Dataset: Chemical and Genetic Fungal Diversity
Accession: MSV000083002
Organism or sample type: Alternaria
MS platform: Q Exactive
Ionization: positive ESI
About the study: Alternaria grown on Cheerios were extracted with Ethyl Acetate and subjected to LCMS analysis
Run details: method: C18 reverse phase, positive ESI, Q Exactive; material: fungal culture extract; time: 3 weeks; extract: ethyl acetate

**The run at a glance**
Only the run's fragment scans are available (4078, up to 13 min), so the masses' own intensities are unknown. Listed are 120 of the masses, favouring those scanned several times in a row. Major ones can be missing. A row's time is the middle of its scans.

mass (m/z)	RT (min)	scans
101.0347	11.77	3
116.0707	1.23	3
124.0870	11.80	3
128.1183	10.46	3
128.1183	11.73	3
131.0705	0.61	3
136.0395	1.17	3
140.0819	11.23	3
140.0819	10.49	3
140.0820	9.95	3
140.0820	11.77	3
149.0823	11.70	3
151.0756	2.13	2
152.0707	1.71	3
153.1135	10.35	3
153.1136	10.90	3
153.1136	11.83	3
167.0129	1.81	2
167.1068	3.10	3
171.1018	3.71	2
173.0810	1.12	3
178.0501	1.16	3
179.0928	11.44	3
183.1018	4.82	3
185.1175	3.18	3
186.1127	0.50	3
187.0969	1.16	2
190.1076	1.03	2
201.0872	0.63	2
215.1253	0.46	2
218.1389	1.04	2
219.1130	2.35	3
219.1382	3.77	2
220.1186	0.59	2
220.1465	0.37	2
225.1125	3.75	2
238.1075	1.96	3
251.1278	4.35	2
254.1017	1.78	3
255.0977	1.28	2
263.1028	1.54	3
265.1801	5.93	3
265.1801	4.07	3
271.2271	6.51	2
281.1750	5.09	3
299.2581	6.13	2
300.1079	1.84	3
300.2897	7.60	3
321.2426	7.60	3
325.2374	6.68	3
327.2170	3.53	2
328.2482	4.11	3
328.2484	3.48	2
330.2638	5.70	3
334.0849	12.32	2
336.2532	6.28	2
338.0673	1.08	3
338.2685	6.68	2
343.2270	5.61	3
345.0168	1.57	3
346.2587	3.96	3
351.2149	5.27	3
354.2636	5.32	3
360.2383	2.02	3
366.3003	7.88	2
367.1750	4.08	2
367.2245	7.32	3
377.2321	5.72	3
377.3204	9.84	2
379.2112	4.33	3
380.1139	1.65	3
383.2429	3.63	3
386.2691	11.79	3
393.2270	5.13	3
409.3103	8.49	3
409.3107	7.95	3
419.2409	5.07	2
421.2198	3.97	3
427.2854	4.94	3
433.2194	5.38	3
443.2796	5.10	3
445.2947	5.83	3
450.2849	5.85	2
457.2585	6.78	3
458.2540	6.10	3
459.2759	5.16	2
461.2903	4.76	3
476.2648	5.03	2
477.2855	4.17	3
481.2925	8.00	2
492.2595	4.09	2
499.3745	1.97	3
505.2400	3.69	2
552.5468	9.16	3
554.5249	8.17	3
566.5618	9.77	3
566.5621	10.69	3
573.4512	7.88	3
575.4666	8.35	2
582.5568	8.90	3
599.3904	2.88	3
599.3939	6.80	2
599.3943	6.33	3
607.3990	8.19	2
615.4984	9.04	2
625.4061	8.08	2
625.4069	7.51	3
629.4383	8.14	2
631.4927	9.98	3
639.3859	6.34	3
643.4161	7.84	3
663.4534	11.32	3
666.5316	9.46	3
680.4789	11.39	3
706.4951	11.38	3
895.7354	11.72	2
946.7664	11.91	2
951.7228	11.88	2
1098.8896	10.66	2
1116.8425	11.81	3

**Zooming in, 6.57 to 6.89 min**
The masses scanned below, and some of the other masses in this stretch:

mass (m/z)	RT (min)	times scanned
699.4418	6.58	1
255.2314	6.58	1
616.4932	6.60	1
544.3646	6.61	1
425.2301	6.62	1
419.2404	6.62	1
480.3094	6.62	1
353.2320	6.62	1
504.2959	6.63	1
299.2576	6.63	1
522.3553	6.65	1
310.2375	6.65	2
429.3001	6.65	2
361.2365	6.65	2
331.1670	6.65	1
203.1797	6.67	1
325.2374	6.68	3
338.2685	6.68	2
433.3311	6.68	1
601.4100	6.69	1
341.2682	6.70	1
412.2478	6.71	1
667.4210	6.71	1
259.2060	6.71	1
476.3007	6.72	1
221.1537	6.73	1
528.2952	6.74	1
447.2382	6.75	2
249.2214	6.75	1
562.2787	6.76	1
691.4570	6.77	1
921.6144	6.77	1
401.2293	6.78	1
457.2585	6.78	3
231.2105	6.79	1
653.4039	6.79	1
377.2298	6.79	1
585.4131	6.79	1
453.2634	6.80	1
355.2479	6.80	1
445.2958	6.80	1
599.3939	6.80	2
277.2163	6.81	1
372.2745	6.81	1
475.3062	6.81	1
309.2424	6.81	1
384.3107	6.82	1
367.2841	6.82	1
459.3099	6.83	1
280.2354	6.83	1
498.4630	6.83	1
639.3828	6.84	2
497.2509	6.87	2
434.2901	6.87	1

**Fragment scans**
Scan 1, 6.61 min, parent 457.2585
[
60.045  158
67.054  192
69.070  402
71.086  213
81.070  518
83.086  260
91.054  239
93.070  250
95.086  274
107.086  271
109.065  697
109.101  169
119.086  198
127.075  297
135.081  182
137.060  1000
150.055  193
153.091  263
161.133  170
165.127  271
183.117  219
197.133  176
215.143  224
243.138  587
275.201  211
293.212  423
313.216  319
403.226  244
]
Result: Tentative composition C27H37O6+. (p = 0.65).
Assigned peaks: 403.226 = C27H31O3+ (loss of 3 H2O) | 313.216 = C21H29O2+ | 293.212 = C18H29O3+ | 275.201 = C18H27O2+ | 243.138 = C16H19O2+ | 215.143 = C15H19O+ | 197.133 = C15H17+ | 183.117 = C14H15+ | 165.127 = C11H17O+ | 161.133 = C12H17+ | 153.091 = C9H13O2+ | 137.060 = C8H9O2+ | 135.081 = C9H11O+ | 127.075 = C7H11O2+ | 119.086 = C9H11+ | 109.101 = C8H13+ | 109.065 = C7H9O+ | 107.086 = C8H11+ | 95.086 = C7H11+ | 93.070 = C7H9+ | 91.054 = C7H7+ | 83.086 = C6H11+ | 81.070 = C6H9+ | 71.086 = C5H11+ | 69.070 = C5H9+ | 67.054 = C5H7+

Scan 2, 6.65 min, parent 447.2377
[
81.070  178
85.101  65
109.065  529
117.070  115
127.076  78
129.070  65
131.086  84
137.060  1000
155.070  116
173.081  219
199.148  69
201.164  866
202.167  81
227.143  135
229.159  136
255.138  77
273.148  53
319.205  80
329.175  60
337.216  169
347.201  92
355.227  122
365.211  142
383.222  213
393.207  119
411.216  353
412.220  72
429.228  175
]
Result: The ion is C25H35O7+. (p = 0.98).
Assigned peaks: 429.228 = C25H33O6+ (loss of H2O) | 411.216 = C25H31O5+ (loss of 2 H2O) | 393.207 = C25H29O4+ (loss of 3 H2O) | 383.222 = C24H31O4+ (loss of CH2O2 + H2O) | 365.211 = C24H29O3+ | 355.227 = C23H31O3+ (loss of C2H4O4) | 347.201 = C24H27O2+ | 337.216 = C23H29O2+ | 329.175 = C20H25O4+ | 273.148 = C17H21O3+ | 255.138 = C17H19O2+ | 229.159 = C16H21O+ | 227.143 = C16H19O+ | 201.164 = C15H21+ | 199.148 = C15H19+ | 173.081 = C8H13O4+ | 155.070 = C8H11O3+ | 137.060 = C8H9O2+ | 131.086 = C10H11+ | 129.070 = C10H9+ | 127.076 = C7H11O2+ | 117.070 = C9H9+ | 109.065 = C7H9O+ | 85.101 = C6H13+ | 81.070 = C6H9+

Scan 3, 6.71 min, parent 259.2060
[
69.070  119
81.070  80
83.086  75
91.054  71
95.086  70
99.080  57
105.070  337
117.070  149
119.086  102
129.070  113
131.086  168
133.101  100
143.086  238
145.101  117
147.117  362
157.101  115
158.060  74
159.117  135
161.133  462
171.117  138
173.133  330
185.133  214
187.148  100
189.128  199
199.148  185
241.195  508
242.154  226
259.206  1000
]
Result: The ion is C18H27O+. (p = 1.00). Class: Fatty Acyls.
Assigned peaks: 259.206 = precursor | 241.195 = C18H25+ (loss of H2O) | 199.148 = C15H19+ (loss of C3H8O) | 189.128 = C13H17O+ (loss of C5H10) | 187.148 = C14H19+ (loss of C4H8O) | 185.133 = C14H17+ (loss of C4H10O) | 173.133 = C13H17+ (loss of C5H10O) | 171.117 = C13H15+ (loss of C5H12O) | 161.133 = C12H17+ (loss of C6H10O) | 159.117 = C12H15+ | 157.101 = C12H13+ | 147.117 = C11H15+ | 145.101 = C11H13+ | 143.086 = C11H11+ | 131.086 = C10H11+ | 129.070 = C10H9+ | 119.086 = C9H11+ | 117.070 = C9H9+ | 105.070 = C8H9+ | 99.080 = C6H11O+ | 95.086 = C7H11+ | 91.054 = C7H7+ | 83.086 = C6H11+ | 81.070 = C6H9+ | 69.070 = C5H9+

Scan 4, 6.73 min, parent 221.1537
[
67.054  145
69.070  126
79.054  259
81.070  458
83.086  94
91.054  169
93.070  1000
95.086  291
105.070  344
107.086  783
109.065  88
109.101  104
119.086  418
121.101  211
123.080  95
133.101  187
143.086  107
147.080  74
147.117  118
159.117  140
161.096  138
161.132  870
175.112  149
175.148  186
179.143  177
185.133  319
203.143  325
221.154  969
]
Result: The ion is C14H21O2+. (p = 1.00).
Assigned peaks: 221.154 = precursor | 203.143 = C14H19O+ (loss of H2O) | 185.133 = C14H17+ (loss of 2 H2O) | 179.143 = C12H19O+ (loss of C2H2O) | 175.148 = C13H19+ (loss of CH2O2) | 175.112 = C12H15O+ (loss of C2H6O) | 161.132 = C12H17+ (loss of C2H4O2) | 161.096 = C11H13O+ (loss of C3H8O) | 159.117 = C12H15+ (loss of C2H6O2) | 147.117 = C11H15+ (loss of C3H6O2) | 147.080 = C10H11O+ (loss of C4H10O) | 143.086 = C11H11+ | 123.080 = C8H11O+ (loss of C6H10O) | 119.086 = C9H11+ | 109.101 = C8H13+ | 109.065 = C7H9O+ | 107.086 = C8H11+ | 105.070 = C8H9+ | 95.086 = C7H11+ | 93.070 = C7H9+ | 91.054 = C7H7+ | 83.086 = C6H11+ | 81.070 = C6H9+ | 79.054 = C6H7+ | 69.070 = C5H9+ | 67.054 = C5H7+

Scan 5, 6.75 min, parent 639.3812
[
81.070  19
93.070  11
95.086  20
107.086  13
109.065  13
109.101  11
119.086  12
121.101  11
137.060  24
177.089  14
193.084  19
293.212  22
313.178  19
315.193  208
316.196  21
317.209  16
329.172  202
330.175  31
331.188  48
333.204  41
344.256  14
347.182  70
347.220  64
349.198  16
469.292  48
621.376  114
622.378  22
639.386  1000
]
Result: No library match. No confident formula. Fragments with one fitting formula: 137.060 C8H9O2+, 119.086 C9H11+, 109.101 C8H13+, 109.065 C7H9O+, 107.086 C8H11+, 95.086 C7H11+, 93.070 C7H9+, 81.070 C6H9+.

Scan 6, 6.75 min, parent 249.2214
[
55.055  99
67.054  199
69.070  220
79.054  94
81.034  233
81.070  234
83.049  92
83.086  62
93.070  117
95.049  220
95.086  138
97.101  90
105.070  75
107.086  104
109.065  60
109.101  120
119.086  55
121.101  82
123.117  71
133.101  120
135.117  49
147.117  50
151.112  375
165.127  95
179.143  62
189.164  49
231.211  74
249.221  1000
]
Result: The ion is C17H29O+. (p = 1.00).
Assigned peaks: 249.221 = precursor | 231.211 = C17H27+ (loss of H2O) | 189.164 = C14H21+ (loss of C3H8O) | 179.143 = C12H19O+ (loss of C5H10) | 165.127 = C11H17O+ (loss of C6H12) | 151.112 = C10H15O+ (loss of C7H14) | 147.117 = C11H15+ | 135.117 = C10H15+ | 123.117 = C9H15+ | 119.086 = C9H11+ | 109.101 = C8H13+ | 109.065 = C7H9O+ | 107.086 = C8H11+ | 105.070 = C8H9+ | 97.101 = C7H13+ | 95.086 = C7H11+ | 95.049 = C6H7O+ | 93.070 = C7H9+ | 83.086 = C6H11+ | 83.049 = C5H7O+ | 81.070 = C6H9+ | 81.034 = C5H5O+ | 79.054 = C6H7+ | 69.070 = C5H9+ | 67.054 = C5H7+ | 55.055 = C4H7+

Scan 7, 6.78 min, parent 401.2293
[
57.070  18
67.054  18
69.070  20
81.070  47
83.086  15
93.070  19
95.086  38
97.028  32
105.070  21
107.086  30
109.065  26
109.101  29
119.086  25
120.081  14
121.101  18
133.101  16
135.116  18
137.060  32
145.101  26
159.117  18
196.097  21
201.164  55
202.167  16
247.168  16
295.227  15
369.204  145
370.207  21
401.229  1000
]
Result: Ion C22H34NaO5+, likely [M+Na]+ of C22H34O5; structure open. (p = 0.91).
Assigned peaks: 401.229 = precursor | 369.204 = C21H30NaO4+ (loss of CH4O) | 295.227 = C18H31O3+ | 247.168 = C14H24NaO2+ | 201.164 = C15H21+ | 159.117 = C12H15+ | 145.101 = C11H13+ | 137.060 = C8H9O2+ | 135.116 = C10H15+ | 119.086 = C9H11+ | 109.101 = C8H13+ | 109.065 = C7H9O+ | 107.086 = C8H11+ | 105.070 = C8H9+ | 97.028 = C5H5O2+ | 95.086 = C7H11+ | 93.070 = C7H9+ | 83.086 = C6H11+ | 81.070 = C6H9+ | 69.070 = C5H9+ | 67.054 = C5H7+ | 57.070 = C4H9+

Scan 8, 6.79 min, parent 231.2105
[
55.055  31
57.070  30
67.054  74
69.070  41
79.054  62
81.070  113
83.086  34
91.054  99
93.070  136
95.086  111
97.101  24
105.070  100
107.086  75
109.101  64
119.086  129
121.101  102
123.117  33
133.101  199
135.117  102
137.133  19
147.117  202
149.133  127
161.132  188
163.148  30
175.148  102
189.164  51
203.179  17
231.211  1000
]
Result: The ion is C17H27+. (p = 1.00).
Assigned peaks: 231.211 = precursor | 203.179 = C15H23+ (loss of C2H4) | 189.164 = C14H21+ (loss of C3H6) | 175.148 = C13H19+ (loss of C4H8) | 163.148 = C12H19+ (loss of C5H8) | 161.132 = C12H17+ (loss of C5H10) | 149.133 = C11H17+ (loss of C6H10) | 147.117 = C11H15+ (loss of C6H12) | 137.133 = C10H17+ (loss of C7H10) | 135.117 = C10H15+ (loss of C7H12) | 123.117 = C9H15+ | 119.086 = C9H11+ | 109.101 = C8H13+ | 107.086 = C8H11+ | 105.070 = C8H9+ | 97.101 = C7H13+ | 95.086 = C7H11+ | 93.070 = C7H9+ | 91.054 = C7H7+ | 83.086 = C6H11+ | 81.070 = C6H9+ | 79.054 = C6H7+ | 69.070 = C5H9+ | 67.054 = C5H7+ | 57.070 = C4H9+ | 55.055 = C4H7+

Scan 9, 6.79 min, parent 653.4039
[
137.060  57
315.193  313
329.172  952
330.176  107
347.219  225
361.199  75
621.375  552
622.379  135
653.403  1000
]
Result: Ion C37H58NaO8+, likely [M+Na]+ of C37H58O8; structure open. (p = 0.97).
Assigned peaks: 653.403 = precursor | 621.375 = C36H54NaO7+ (loss of CH4O) | 361.199 = C19H30NaO5+ | 347.219 = C19H32NaO4+ | 329.172 = C18H26NaO4+ | 315.193 = C18H28NaO3+ | 137.060 = C8H9O2+

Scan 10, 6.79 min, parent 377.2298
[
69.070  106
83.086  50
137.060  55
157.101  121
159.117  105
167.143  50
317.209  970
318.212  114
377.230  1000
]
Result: Ion C20H34NaO5+, likely [M+Na]+ of C20H34O5; structure open. (p = 0.97).
Assigned peaks: 377.230 = precursor | 317.209 = C18H30NaO3+ (loss of C2H4O2) | 167.143 = C11H19O+ | 159.117 = C12H15+ | 157.101 = C12H13+ | 137.060 = C8H9O2+ | 83.086 = C6H11+ | 69.070 = C5H9+

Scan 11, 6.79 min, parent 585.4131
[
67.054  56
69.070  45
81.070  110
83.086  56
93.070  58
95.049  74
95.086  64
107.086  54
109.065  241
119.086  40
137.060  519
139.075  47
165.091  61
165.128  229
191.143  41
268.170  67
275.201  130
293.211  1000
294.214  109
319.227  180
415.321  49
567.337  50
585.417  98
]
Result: The ion is C36H57O6+. (p = 0.96).
Assigned peaks: 585.417 = precursor | 415.321 = C27H43O3+ | 319.227 = C20H31O3+ | 293.211 = C18H29O3+ | 275.201 = C18H27O2+ | 191.143 = C13H19O+ | 165.128 = C11H17O+ | 165.091 = C10H13O2+ | 139.075 = C8H11O2+ | 137.060 = C8H9O2+ | 119.086 = C9H11+ | 109.065 = C7H9O+ | 107.086 = C8H11+ | 95.086 = C7H11+ | 95.049 = C6H7O+ | 93.070 = C7H9+ | 83.086 = C6H11+ | 81.070 = C6H9+ | 69.070 = C5H9+ | 67.054 = C5H7+

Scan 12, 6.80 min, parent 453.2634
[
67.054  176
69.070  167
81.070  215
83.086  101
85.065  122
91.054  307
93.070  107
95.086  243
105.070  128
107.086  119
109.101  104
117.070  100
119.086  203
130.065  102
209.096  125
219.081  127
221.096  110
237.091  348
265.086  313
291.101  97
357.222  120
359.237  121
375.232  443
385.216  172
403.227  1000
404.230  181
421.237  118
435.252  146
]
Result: Tentative composition C28H37O5+. (p = 0.79).
Assigned peaks: 435.252 = C28H35O4+ (loss of H2O) | 421.237 = C27H33O4+ (loss of CH4O) | 403.227 = C27H31O3+ | 385.216 = C27H29O2+ | 375.232 = C26H31O2+ (loss of C2H6O3) | 359.237 = C26H31O+ (loss of C2H6O4) | 357.222 = C26H29O+ | 265.086 = C17H13O3+ | 237.091 = C16H13O2+ | 221.096 = C16H13O+ | 219.081 = C16H11O+ | 209.096 = C15H13O+ | 119.086 = C9H11+ | 117.070 = C9H9+ | 109.101 = C8H13+ | 107.086 = C8H11+ | 105.070 = C8H9+ | 95.086 = C7H11+ | 93.070 = C7H9+ | 91.054 = C7H7+ | 85.065 = C5H9O+ | 83.086 = C6H11+ | 81.070 = C6H9+ | 69.070 = C5H9+ | 67.054 = C5H7+

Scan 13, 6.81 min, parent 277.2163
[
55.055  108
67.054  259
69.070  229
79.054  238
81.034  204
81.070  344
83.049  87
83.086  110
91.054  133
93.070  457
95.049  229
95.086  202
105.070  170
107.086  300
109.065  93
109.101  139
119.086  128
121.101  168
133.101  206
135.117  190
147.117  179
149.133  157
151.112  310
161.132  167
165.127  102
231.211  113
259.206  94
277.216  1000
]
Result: The ion is C18H29O2+. (p = 1.00).
Assigned peaks: 277.216 = precursor | 259.206 = C18H27O+ (loss of H2O) | 231.211 = C17H27+ (loss of CH2O2) | 165.127 = C11H17O+ | 161.132 = C12H17+ | 151.112 = C10H15O+ | 149.133 = C11H17+ | 147.117 = C11H15+ | 135.117 = C10H15+ | 119.086 = C9H11+ | 109.101 = C8H13+ | 109.065 = C7H9O+ | 107.086 = C8H11+ | 105.070 = C8H9+ | 95.086 = C7H11+ | 95.049 = C6H7O+ | 93.070 = C7H9+ | 91.054 = C7H7+ | 83.086 = C6H11+ | 83.049 = C5H7O+ | 81.070 = C6H9+ | 81.034 = C5H5O+ | 79.054 = C6H7+ | 69.070 = C5H9+ | 67.054 = C5H7+ | 55.055 = C4H7+

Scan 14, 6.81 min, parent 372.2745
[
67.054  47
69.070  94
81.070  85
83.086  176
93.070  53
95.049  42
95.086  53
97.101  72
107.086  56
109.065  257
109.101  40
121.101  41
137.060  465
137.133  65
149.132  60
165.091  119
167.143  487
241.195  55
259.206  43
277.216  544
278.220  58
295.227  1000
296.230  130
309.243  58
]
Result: Comes out with scan 10, and together they fit one molecule, C20H34O5, as [M+Na]+ there and [M+NH4]+ here. That would make the ion C20H38NO5+.
Assigned peaks: 309.243 = C19H33O3+ (loss of CH5NO2) | 295.227 = C18H31O3+ (loss of C2H7NO2) | 277.216 = C18H29O2+ | 259.206 = C18H27O+ | 241.195 = C18H25+ | 167.143 = C11H19O+ | 165.091 = C10H13O2+ | 149.132 = C11H17+ | 137.133 = C10H17+ | 137.060 = C8H9O2+ | 109.101 = C8H13+ | 109.065 = C7H9O+ | 107.086 = C8H11+ | 97.101 = C7H13+ | 95.086 = C7H11+ | 95.049 = C6H7O+ | 93.070 = C7H9+ | 83.086 = C6H11+ | 81.070 = C6H9+ | 69.070 = C5H9+ | 67.054 = C5H7+

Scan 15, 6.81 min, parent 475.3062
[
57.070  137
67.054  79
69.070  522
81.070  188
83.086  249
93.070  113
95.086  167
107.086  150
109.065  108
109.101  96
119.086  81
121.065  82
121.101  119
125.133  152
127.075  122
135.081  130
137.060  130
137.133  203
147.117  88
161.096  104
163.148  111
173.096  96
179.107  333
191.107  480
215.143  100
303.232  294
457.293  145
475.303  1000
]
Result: The ion is C28H43O6+. (p = 0.95).
Assigned peaks: 475.303 = precursor | 303.232 = C20H31O2+ | 215.143 = C15H19O+ | 191.107 = C12H15O2+ | 179.107 = C11H15O2+ | 173.096 = C12H13O+ | 163.148 = C12H19+ | 161.096 = C11H13O+ | 147.117 = C11H15+ | 137.133 = C10H17+ | 137.060 = C8H9O2+ | 135.081 = C9H11O+ | 127.075 = C7H11O2+ | 125.133 = C9H17+ | 121.065 = C8H9O+ | 119.086 = C9H11+ | 109.101 = C8H13+ | 109.065 = C7H9O+ | 107.086 = C8H11+ | 95.086 = C7H11+ | 93.070 = C7H9+ | 83.086 = C6H11+ | 81.070 = C6H9+ | 69.070 = C5H9+ | 67.054 = C5H7+ | 57.070 = C4H9+

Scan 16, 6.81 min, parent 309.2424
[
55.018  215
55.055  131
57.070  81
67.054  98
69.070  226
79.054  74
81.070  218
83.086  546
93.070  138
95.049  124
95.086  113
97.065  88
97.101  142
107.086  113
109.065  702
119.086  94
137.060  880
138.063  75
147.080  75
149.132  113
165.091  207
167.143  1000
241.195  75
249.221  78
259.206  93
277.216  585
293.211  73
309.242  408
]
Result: The ion is C19H33O3+. (p = 0.94).
Assigned peaks: 309.242 = precursor | 293.211 = C18H29O3+ (loss of CH4) | 277.216 = C18H29O2+ (loss of CH4O) | 259.206 = C18H27O+ | 249.221 = C17H29O+ (loss of C2H4O2) | 241.195 = C18H25+ | 167.143 = C11H19O+ | 165.091 = C10H13O2+ | 149.132 = C11H17+ | 147.080 = C10H11O+ | 137.060 = C8H9O2+ | 119.086 = C9H11+ | 109.065 = C7H9O+ | 107.086 = C8H11+ | 97.101 = C7H13+ | 97.065 = C6H9O+ | 95.086 = C7H11+ | 95.049 = C6H7O+ | 93.070 = C7H9+ | 83.086 = C6H11+ | 81.070 = C6H9+ | 79.054 = C6H7+ | 69.070 = C5H9+ | 67.054 = C5H7+ | 57.070 = C4H9+ | 55.055 = C4H7+ | 55.018 = C3H3O+

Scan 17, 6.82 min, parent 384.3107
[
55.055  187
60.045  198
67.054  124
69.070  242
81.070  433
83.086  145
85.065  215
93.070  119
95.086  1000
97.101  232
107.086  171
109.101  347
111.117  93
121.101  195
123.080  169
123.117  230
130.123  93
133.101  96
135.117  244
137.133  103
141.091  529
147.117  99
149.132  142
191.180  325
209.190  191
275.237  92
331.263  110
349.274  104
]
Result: The ion is C22H42NO4+. (p = 0.99).
Assigned peaks: 349.274 = C22H37O3+ (loss of H2O + NH3) | 331.263 = C22H35O2+ (loss of 2 H2O + NH3) | 275.237 = C19H31O+ | 209.190 = C14H25O+ | 191.180 = C14H23+ | 149.132 = C11H17+ | 147.117 = C11H15+ | 141.091 = C8H13O2+ | 137.133 = C10H17+ | 135.117 = C10H15+ | 123.117 = C9H15+ | 123.080 = C8H11O+ | 111.117 = C8H15+ | 109.101 = C8H13+ | 107.086 = C8H11+ | 97.101 = C7H13+ | 95.086 = C7H11+ | 93.070 = C7H9+ | 85.065 = C5H9O+ | 83.086 = C6H11+ | 81.070 = C6H9+ | 69.070 = C5H9+ | 67.054 = C5H7+ | 55.055 = C4H7+

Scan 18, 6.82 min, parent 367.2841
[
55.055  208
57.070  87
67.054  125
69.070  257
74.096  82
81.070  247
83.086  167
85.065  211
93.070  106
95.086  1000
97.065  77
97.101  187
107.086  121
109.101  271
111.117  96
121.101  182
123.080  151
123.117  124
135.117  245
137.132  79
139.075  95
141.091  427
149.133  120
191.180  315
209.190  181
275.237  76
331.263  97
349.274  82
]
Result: Level 3: related to FA 18:2;O, with +C4H6O (+70.0419 Da). That gives C22H38O4 ([M+H]+). The scaffold is a hypothesis.
Assigned peaks: 349.274 = C22H37O3+ (loss of H2O) | 331.263 = C22H35O2+ (loss of 2 H2O) | 149.133 = C11H17+ | 141.091 = C8H13O2+ | 139.075 = C8H11O2+ | 137.132 = C10H17+ | 135.117 = C10H15+ | 123.117 = C9H15+ | 111.117 = C8H15+ | 109.101 = C8H13+ | 107.086 = C8H11+ | 97.101 = C7H13+ | 97.065 = C6H9O+ | 95.086 = C7H11+ | 93.070 = C7H9+ | 85.065 = C5H9O+ | 83.086 = C6H11+ | 81.070 = C6H9+ | 69.070 = C5H9+ | 67.054 = C5H7+ | 57.070 = C4H9+ | 55.055 = C4H7+

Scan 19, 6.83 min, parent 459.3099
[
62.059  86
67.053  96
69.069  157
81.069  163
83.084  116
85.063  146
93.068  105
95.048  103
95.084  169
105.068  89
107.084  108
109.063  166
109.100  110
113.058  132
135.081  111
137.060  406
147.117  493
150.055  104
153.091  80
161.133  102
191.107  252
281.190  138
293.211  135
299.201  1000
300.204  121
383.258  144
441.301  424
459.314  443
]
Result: The ion is C28H43O5+. (p = 0.97).
Assigned peaks: 459.314 = precursor | 441.301 = C28H41O4+ (loss of H2O) | 383.258 = C25H35O3+ (loss of C3H8O2) | 299.201 = C20H27O2+ | 293.211 = C18H29O3+ | 281.190 = C20H25O+ | 191.107 = C12H15O2+ | 161.133 = C12H17+ | 153.091 = C9H13O2+ | 147.117 = C11H15+ | 137.060 = C8H9O2+ | 135.081 = C9H11O+

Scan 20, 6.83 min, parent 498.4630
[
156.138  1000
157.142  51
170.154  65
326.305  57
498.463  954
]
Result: Ion C29H60N3O3+, likely [M+H]+ of C29H59N3O3; structure open. (p = 0.73).
Assigned peaks: 498.463 = precursor | 326.305 = C20H40NO2+ | 170.154 = C10H20NO+ | 156.138 = C9H18NO+

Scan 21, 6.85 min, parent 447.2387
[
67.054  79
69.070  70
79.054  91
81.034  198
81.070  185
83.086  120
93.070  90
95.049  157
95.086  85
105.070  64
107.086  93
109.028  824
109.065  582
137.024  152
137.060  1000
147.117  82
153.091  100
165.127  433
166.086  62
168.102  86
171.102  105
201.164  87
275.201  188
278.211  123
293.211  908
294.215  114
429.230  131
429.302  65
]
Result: The ion is C25H35O7+. (p = 0.98).
Assigned peaks: 293.211 = C18H29O3+ | 275.201 = C18H27O2+ | 201.164 = C15H21+ | 171.102 = C9H15O3+ | 165.127 = C11H17O+ | 153.091 = C9H13O2+ | 147.117 = C11H15+ | 137.060 = C8H9O2+ | 137.024 = C7H5O3+ | 109.065 = C7H9O+ | 109.028 = C6H5O2+ | 107.086 = C8H11+ | 105.070 = C8H9+ | 95.086 = C7H11+ | 95.049 = C6H7O+ | 93.070 = C7H9+ | 83.086 = C6H11+ | 81.070 = C6H9+ | 81.034 = C5H5O+ | 79.054 = C6H7+ | 69.070 = C5H9+ | 67.054 = C5H7+

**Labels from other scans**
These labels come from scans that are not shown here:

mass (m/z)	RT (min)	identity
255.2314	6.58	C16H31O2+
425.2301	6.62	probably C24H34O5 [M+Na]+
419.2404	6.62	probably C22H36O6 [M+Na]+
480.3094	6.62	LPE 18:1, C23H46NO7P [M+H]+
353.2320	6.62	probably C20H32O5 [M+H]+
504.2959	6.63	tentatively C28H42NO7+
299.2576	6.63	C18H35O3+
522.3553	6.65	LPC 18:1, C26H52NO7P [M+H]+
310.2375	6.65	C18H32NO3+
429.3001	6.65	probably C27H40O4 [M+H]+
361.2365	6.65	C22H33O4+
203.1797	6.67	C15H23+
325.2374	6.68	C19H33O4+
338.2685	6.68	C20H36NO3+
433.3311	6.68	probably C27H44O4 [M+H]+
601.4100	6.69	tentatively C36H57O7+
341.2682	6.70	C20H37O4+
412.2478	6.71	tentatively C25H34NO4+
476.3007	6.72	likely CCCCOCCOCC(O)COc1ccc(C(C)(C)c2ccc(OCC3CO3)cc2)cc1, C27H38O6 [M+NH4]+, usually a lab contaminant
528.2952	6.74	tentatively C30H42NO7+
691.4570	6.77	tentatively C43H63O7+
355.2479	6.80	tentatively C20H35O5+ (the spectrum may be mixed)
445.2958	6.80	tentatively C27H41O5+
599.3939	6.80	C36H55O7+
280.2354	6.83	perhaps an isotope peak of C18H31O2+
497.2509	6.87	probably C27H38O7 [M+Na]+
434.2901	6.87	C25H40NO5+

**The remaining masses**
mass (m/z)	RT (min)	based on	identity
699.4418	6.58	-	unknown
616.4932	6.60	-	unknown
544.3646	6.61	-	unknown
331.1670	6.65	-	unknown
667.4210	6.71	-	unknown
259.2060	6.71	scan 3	C18H27O+
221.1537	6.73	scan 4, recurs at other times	C14H21O2+ (perhaps background, or a peak's tail)
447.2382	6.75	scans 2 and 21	C25H35O7+
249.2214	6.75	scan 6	C17H29O+
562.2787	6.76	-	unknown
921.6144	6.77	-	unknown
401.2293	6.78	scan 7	probably C22H34O5 [M+Na]+
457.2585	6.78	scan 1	tentatively C27H37O6+
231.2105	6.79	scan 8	C17H27+
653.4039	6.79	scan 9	probably C37H58O8 [M+Na]+
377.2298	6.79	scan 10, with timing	probably [M+Na]+ of the molecule that gives 372.2745 (C20H34O5)
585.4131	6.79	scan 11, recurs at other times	C36H57O6+ (perhaps background, or a peak's tail)
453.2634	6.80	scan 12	tentatively C28H37O5+
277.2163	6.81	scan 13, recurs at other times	C18H29O2+ (perhaps background, or a peak's tail)
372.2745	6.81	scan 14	probably C20H34O5 [M+NH4]+
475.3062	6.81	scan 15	C28H43O6+
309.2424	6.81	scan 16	C19H33O3+
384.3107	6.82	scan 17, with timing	probably [M+NH4]+ of the molecule that gives 367.2841 (C22H38O4)
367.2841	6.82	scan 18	probably C22H38O4 [M+H]+
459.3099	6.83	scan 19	C28H43O5+
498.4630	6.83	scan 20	probably C29H59N3O3 [M+H]+
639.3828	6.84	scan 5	unknown

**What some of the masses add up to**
- At 6.81 min, 2 masses probably come from one molecule, C20H34O5: 372.2745 [M+NH4]+ and 377.2298 [M+Na]+.
- At 6.82 min, 2 masses probably come from one molecule, C22H38O4: 367.2841 [M+H]+ and 384.3107 [M+NH4]+.